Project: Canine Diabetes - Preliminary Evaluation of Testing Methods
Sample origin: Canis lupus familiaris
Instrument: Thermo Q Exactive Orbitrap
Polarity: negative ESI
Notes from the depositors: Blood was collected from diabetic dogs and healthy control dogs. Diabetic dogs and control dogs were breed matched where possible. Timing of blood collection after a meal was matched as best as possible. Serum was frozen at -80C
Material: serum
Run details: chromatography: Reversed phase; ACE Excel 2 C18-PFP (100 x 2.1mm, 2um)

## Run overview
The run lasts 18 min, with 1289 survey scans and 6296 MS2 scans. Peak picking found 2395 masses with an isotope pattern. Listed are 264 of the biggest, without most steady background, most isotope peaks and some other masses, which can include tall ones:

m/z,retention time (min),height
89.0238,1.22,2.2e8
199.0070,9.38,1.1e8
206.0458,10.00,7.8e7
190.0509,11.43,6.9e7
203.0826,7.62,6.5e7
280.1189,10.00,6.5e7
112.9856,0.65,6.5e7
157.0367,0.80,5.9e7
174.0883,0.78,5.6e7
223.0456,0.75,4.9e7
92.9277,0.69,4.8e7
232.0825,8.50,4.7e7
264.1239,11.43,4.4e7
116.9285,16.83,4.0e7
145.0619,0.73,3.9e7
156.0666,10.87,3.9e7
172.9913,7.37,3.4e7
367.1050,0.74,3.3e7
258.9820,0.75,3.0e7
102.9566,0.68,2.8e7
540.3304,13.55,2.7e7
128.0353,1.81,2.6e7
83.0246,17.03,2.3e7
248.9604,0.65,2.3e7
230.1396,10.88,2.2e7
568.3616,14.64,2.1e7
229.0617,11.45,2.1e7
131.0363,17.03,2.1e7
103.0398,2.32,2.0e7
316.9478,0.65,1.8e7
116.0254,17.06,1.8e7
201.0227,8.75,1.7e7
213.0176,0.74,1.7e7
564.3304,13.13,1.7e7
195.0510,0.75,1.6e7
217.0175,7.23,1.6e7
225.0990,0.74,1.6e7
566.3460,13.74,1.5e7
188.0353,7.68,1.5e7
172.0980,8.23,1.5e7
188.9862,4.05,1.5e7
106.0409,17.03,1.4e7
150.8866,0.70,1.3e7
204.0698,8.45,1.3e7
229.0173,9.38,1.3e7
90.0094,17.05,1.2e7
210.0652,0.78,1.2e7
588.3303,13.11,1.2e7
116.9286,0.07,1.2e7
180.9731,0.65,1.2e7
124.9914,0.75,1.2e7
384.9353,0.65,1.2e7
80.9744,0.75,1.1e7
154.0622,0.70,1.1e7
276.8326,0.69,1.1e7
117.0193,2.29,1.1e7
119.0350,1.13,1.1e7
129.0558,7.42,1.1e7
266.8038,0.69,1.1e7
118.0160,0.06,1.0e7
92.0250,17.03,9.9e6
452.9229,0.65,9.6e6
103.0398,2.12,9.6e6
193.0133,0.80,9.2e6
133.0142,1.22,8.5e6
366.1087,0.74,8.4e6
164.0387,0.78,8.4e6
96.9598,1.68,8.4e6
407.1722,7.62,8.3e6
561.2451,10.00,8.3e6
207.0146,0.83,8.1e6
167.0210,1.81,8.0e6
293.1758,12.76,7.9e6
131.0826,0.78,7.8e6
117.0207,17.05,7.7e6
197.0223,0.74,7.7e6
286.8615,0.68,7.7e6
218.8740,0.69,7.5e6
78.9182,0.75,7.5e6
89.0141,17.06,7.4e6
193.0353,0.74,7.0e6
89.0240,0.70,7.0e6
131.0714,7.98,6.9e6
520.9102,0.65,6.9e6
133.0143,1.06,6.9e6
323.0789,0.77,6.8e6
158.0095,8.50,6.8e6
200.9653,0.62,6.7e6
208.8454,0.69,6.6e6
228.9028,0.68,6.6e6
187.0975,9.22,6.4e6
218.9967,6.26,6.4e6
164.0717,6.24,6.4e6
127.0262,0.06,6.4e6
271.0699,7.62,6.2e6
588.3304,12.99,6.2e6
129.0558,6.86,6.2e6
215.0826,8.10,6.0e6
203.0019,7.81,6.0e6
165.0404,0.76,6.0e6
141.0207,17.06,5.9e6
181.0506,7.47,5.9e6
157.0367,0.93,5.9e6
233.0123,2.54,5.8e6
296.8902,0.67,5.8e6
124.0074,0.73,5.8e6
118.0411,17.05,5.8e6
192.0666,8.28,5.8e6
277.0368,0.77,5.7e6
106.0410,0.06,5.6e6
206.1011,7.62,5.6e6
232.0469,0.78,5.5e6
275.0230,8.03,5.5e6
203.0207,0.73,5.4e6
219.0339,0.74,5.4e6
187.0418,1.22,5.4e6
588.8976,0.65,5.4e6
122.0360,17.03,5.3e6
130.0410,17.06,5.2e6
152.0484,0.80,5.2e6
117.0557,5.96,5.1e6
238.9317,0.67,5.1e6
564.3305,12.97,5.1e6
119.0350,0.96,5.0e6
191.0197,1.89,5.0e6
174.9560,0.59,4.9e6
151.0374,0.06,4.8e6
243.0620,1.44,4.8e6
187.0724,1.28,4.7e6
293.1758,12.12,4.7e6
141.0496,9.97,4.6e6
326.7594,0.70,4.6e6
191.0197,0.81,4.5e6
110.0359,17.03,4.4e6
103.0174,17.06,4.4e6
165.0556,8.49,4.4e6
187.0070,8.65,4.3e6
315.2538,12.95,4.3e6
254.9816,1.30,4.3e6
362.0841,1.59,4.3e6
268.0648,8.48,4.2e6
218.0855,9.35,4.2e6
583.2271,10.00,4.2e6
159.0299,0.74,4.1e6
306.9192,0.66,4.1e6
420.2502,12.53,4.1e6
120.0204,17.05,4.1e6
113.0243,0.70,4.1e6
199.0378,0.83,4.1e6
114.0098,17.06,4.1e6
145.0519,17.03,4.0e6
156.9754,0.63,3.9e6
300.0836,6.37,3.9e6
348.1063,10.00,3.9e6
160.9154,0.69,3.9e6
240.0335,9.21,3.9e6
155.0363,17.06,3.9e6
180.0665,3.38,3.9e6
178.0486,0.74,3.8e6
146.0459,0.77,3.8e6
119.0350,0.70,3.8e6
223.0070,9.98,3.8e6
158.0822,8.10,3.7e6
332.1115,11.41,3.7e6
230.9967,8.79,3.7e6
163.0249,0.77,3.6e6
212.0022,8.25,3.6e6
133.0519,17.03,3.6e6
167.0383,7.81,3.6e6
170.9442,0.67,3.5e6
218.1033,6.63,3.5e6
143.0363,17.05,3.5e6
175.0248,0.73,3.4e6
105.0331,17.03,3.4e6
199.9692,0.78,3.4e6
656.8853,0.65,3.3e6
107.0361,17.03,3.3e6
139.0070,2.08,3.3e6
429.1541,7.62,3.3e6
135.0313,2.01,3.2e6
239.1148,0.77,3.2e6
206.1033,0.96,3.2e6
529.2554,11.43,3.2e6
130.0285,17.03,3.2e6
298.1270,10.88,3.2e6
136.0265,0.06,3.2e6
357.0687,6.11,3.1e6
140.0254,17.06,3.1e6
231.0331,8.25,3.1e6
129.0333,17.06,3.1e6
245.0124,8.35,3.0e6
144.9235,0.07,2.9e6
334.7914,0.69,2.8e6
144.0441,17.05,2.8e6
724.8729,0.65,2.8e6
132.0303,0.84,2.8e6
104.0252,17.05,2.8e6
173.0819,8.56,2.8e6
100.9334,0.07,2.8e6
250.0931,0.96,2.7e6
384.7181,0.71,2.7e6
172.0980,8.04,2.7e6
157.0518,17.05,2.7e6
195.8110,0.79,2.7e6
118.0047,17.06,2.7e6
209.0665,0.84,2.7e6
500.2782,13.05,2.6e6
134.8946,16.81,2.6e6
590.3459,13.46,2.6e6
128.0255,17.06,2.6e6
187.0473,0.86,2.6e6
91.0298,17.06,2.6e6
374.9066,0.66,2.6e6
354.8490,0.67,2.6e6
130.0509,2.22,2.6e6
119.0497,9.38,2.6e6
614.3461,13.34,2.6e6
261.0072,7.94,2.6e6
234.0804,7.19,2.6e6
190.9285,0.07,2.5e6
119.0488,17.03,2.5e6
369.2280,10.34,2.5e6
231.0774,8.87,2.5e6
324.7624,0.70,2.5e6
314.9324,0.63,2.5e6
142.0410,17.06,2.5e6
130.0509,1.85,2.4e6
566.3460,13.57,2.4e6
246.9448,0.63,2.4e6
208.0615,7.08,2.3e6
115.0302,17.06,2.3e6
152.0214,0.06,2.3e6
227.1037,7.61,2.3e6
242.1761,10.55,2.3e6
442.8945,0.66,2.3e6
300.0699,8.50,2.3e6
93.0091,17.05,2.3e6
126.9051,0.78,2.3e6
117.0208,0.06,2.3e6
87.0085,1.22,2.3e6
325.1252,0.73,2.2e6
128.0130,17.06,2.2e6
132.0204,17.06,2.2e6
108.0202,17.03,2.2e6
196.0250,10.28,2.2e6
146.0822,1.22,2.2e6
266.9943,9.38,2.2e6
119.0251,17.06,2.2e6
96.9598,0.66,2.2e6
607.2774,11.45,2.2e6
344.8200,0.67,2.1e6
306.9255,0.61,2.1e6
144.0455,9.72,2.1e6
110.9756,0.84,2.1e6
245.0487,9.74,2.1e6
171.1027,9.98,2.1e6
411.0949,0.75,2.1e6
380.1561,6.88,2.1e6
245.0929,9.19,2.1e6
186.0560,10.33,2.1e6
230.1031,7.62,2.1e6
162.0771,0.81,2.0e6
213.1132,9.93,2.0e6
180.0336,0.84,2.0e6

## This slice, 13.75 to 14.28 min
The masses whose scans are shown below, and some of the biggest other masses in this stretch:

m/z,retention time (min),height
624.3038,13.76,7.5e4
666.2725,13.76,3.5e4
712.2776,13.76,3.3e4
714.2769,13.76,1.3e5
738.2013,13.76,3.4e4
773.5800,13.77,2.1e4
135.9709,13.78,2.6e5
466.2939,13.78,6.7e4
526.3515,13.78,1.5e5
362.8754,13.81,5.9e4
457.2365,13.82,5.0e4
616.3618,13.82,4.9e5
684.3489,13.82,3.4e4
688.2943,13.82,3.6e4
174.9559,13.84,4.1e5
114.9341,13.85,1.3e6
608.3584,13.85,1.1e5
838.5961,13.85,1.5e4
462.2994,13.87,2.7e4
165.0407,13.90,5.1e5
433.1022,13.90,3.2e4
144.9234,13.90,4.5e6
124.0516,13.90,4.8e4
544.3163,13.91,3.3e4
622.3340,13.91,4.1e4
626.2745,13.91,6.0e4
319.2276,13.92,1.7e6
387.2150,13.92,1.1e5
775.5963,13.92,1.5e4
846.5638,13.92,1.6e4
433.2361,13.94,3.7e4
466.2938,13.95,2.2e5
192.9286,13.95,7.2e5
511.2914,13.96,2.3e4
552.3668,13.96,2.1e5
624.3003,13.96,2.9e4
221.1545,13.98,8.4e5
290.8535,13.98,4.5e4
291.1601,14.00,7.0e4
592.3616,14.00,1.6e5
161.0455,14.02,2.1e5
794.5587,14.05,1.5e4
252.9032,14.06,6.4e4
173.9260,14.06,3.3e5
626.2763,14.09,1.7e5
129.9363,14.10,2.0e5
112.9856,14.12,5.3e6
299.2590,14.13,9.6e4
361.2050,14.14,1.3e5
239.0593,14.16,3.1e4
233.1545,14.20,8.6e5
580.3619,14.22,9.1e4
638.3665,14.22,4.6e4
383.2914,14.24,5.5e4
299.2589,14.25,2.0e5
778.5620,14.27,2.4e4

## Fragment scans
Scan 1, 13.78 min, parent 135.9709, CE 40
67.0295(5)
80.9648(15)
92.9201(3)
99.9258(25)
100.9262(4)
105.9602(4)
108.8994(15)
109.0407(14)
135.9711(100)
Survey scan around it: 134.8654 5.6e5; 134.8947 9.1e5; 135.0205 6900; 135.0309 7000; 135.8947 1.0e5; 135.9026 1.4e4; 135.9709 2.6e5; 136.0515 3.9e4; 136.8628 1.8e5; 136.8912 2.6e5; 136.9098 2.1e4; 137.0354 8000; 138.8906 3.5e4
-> Ion C2H2NO4S-, likely [M-H]- of C2H3NO4S; structure open.

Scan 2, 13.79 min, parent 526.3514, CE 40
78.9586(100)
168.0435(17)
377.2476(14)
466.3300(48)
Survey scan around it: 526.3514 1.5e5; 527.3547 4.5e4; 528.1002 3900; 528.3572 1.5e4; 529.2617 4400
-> A weak lead: LPC O-16:0, C24H52NO6P, [M+HCOO]-.
Annotated peaks: 466.3300 C23H49NO6P-; 168.0435 C4H11NO4P-; 78.9586 O3P-

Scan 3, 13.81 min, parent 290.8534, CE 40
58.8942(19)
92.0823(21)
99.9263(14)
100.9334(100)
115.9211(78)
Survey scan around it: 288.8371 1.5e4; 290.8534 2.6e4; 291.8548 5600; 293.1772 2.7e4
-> Reads as inorganic or metal-containing ion. This scan alone may not settle the call.

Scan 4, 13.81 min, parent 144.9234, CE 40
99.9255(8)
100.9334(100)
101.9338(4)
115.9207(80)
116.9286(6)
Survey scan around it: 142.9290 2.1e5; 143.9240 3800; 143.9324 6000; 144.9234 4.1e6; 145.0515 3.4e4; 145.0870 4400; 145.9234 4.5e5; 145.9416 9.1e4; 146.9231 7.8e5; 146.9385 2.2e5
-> Reads as inorganic or metal-containing ion.

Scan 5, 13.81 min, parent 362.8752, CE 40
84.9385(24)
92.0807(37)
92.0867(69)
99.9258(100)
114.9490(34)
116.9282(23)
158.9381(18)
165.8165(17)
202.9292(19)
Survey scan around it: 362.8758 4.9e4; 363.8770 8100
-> Reads as inorganic or metal-containing ion.

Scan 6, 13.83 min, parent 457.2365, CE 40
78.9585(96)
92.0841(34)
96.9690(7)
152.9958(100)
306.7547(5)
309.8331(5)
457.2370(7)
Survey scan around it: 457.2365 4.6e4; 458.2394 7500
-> A weak lead: LPA 20:4, C23H39O7P, [M-H]-.
Annotated peaks: 457.2370 C23H38O7P- precursor; 152.9958 C3H6O5P-; 96.9690 H2O4P-; 78.9585 O3P-

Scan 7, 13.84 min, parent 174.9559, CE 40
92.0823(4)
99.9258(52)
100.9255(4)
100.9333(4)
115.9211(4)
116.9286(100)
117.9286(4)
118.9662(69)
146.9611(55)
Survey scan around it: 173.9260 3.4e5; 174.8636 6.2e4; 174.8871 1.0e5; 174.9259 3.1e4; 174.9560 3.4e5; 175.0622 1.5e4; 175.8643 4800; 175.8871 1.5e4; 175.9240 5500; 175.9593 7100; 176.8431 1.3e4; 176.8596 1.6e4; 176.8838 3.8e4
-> Reads as inorganic or metal-containing ion.

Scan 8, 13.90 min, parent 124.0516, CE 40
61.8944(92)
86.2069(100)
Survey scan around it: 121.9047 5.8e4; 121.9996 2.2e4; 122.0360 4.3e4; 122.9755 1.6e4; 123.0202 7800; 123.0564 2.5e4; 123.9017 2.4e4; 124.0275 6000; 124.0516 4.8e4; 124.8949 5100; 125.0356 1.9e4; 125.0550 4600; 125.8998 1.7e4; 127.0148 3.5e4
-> Tentative composition C5H6N3O-. Another ion of the same compound would help confirm this.

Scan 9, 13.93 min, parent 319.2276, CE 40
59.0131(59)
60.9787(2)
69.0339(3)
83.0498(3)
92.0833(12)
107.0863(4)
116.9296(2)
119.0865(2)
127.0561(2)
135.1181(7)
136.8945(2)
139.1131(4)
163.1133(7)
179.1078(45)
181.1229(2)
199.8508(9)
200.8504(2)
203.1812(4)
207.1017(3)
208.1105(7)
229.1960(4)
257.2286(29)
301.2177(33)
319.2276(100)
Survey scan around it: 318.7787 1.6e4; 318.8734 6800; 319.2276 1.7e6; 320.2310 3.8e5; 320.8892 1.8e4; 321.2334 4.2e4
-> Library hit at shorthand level: FA 20:4;O | C20H32O3 | [M-H]-. The places of the oxygens and of any double bond are not determined.
Annotated peaks: 319.2276 C20H31O3- precursor; 301.2177 C20H29O2-; 229.1960 C17H25-; 208.1105 C12H16O3-•; 203.1812 C15H23-; 179.1078 C11H15O2-; 163.1133 C11H15O-; 139.1131 C9H15O-; 135.1181 C10H15-; 107.0863 C8H11-; 69.0339 C4H5O-; 59.0131 C2H3O2-

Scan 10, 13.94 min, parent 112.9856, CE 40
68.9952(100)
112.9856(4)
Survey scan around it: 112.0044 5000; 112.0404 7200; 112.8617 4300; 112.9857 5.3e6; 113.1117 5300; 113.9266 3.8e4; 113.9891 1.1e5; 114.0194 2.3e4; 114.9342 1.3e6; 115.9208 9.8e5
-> [M-H]- of C2HF3O2; a weak lead is Trifluoroacetic acid, O=C(O)C(F)(F)F or something close to it.
Ranked candidates for C2HF3O2 [M-H]-: Trifluoroacetic acid, O=C(O)C(F)(F)F 48%; not listed 52%
Annotated peaks: 112.9856 C2F3O2- precursor; 68.9952 CF3-

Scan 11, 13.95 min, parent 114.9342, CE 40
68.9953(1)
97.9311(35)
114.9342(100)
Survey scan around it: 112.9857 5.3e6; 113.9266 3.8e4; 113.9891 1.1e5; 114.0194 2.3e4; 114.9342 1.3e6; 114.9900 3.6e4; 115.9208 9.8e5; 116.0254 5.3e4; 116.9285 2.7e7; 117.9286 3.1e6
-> Reads as inorganic or metal-containing ion. This scan alone may not settle the call.

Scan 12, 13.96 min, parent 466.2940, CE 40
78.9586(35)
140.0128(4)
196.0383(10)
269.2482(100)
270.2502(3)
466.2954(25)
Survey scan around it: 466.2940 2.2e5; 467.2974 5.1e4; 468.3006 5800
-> lysophosphatidylethanolamine; LPE 17:0; C22H46NO7P; [M-H]-. Branching and the place of the chain on the backbone are not determined.
Annotated peaks: 466.2954 C22H45NO7P- precursor; 269.2482 C17H33O2-; 196.0383 C5H11NO5P-; 140.0128 C2H7NO4P-; 78.9586 O3P-

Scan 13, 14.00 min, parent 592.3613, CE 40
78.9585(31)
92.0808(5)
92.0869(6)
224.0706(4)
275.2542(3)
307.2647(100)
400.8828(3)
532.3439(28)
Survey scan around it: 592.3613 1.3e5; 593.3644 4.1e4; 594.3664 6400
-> [M+HCOO]- of LPC 20:2, C28H54NO7P (rule-based lipid annotation).
Annotated peaks: 307.2647 C20H35O2-; 78.9585 O3P-

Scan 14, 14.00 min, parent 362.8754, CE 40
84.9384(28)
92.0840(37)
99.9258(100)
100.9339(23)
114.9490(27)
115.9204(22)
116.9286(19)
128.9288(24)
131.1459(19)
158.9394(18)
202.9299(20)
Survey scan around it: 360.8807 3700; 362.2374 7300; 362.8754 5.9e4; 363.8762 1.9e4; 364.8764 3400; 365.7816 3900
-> Reads as inorganic or metal-containing ion.

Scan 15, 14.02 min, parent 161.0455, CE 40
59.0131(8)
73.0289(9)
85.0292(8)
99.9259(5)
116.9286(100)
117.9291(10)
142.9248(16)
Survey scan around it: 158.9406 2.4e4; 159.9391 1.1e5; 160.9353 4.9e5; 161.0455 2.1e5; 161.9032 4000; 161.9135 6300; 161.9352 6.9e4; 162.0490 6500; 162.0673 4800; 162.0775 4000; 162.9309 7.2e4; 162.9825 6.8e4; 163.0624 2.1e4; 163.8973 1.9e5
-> Reads as inorganic or metal-containing ion. The spectrum may be mixed.

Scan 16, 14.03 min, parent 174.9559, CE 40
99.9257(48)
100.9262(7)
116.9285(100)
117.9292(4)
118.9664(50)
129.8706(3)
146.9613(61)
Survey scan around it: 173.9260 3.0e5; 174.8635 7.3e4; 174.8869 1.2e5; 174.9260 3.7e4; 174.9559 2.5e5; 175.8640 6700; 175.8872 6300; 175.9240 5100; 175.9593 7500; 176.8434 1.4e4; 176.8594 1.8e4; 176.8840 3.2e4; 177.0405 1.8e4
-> Reads as inorganic or metal-containing ion.

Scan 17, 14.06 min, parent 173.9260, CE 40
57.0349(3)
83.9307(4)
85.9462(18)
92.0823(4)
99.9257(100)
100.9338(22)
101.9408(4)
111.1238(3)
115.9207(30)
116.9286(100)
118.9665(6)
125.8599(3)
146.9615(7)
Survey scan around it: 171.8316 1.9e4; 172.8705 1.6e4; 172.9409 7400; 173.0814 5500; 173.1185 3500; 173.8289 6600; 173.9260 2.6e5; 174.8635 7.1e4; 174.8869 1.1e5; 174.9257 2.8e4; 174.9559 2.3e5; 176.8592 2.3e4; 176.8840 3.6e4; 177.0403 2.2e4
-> Reads as inorganic or metal-containing ion.

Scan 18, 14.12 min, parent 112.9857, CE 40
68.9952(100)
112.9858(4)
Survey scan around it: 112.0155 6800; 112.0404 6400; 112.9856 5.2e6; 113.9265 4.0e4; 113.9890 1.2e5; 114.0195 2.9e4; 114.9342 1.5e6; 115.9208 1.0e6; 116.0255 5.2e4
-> Likely Trifluoroacetic acid, O=C(O)C(F)(F)F (C2HF3O2, [M-H]-).
Ranked candidates for C2HF3O2 [M-H]-: Trifluoroacetic acid, O=C(O)C(F)(F)F 81%; not listed 19%
Annotated peaks: 112.9858 C2F3O2- precursor; 68.9952 CF3-

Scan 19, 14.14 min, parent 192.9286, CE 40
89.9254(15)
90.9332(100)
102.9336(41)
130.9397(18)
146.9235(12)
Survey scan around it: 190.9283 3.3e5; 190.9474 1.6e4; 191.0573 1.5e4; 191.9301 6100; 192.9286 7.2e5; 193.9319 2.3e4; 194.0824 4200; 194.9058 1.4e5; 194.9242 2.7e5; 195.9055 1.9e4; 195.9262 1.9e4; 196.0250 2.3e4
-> Reads as inorganic or metal-containing ion.

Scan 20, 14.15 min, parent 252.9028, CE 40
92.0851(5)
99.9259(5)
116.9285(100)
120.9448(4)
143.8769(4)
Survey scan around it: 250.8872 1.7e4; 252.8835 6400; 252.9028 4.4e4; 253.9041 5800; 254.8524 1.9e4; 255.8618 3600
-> Reads as inorganic or metal-containing ion.

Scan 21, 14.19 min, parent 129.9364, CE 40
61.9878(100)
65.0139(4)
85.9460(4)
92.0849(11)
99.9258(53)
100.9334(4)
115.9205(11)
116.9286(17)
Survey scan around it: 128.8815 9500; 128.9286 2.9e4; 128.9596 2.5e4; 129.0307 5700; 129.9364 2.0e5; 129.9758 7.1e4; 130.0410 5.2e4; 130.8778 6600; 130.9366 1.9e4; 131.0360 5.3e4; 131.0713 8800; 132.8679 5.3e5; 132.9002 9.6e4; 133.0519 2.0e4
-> Reads as inorganic or metal-containing ion.

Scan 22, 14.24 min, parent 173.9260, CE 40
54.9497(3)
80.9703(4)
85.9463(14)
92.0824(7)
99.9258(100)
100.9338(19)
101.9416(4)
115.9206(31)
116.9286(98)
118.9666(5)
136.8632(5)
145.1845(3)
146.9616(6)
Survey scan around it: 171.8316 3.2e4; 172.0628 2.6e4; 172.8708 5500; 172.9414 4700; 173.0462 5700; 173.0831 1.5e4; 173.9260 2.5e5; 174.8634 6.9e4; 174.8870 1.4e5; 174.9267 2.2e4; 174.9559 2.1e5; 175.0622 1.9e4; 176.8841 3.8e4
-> Reads as inorganic or metal-containing ion.

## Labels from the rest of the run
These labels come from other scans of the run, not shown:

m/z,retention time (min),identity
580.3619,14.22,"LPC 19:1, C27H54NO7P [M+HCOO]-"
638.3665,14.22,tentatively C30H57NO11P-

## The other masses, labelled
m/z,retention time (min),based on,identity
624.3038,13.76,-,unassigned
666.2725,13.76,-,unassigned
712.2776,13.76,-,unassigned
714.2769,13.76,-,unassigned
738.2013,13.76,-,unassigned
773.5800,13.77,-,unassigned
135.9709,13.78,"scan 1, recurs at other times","probably C2H3NO4S [M-H]- (perhaps background, or a peak's tail)"
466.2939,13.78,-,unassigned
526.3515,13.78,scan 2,"tentatively LPC O-16:0, C24H52NO6P [M+HCOO]-"
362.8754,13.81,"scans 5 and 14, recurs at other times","probably an inorganic or metal-containing ion (perhaps background, or a peak's tail)"
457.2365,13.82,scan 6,"tentatively LPA 20:4, C23H39O7P [M-H]-"
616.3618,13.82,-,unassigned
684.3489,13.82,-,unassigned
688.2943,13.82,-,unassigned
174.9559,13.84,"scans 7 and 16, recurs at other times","probably an inorganic or metal-containing ion (perhaps background, or a peak's tail)"
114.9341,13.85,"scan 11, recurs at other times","probably an inorganic or metal-containing ion (perhaps background, or a peak's tail)"
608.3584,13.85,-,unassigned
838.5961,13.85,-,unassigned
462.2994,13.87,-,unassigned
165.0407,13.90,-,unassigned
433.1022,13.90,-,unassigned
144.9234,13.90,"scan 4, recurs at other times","probably an inorganic or metal-containing ion (perhaps background, or a peak's tail)"
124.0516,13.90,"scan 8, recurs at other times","tentatively C5H6N3O- (perhaps background, or a peak's tail)"
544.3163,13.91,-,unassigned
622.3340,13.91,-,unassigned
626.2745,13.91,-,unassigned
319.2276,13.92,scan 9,"putatively FA 20:4;O, C20H32O3 [M-H]-"
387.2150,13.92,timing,probably [M-H+HCOONa]- of the molecule that gives 319.2276 (putatively FA 20:4;O)
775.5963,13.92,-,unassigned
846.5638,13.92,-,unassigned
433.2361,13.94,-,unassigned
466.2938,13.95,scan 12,"LPE 17:0, C22H46NO7P [M-H]-"
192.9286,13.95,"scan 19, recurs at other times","probably an inorganic or metal-containing ion (perhaps background, or a peak's tail)"
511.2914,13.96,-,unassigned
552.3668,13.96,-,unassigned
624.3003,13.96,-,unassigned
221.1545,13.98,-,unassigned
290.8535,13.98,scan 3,probably an inorganic or metal-containing ion
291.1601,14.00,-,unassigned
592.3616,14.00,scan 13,"LPC 20:2, C28H54NO7P [M+HCOO]-"
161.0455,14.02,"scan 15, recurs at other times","probably an inorganic or metal-containing ion (perhaps background, or a peak's tail)"
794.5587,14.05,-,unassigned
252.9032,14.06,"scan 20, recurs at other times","probably an inorganic or metal-containing ion (perhaps background, or a peak's tail)"
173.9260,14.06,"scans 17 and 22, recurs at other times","probably an inorganic or metal-containing ion (perhaps background, or a peak's tail)"
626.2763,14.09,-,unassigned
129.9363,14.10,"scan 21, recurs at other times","probably an inorganic or metal-containing ion (perhaps background, or a peak's tail)"
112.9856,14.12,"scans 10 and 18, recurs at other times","likely Trifluoroacetic acid, C2HF3O2 [M-H]-, usually a lab contaminant (perhaps background, or a peak's tail)"
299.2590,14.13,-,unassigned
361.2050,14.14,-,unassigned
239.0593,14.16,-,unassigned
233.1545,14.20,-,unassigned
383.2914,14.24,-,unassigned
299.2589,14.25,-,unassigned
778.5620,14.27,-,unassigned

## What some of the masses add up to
- At 13.92 min, 2 masses probably come from one molecule, putatively FA 20:4;O (C20H32O3): 319.2276 [M-H]- and 387.2150 [M-H+HCOONa]-.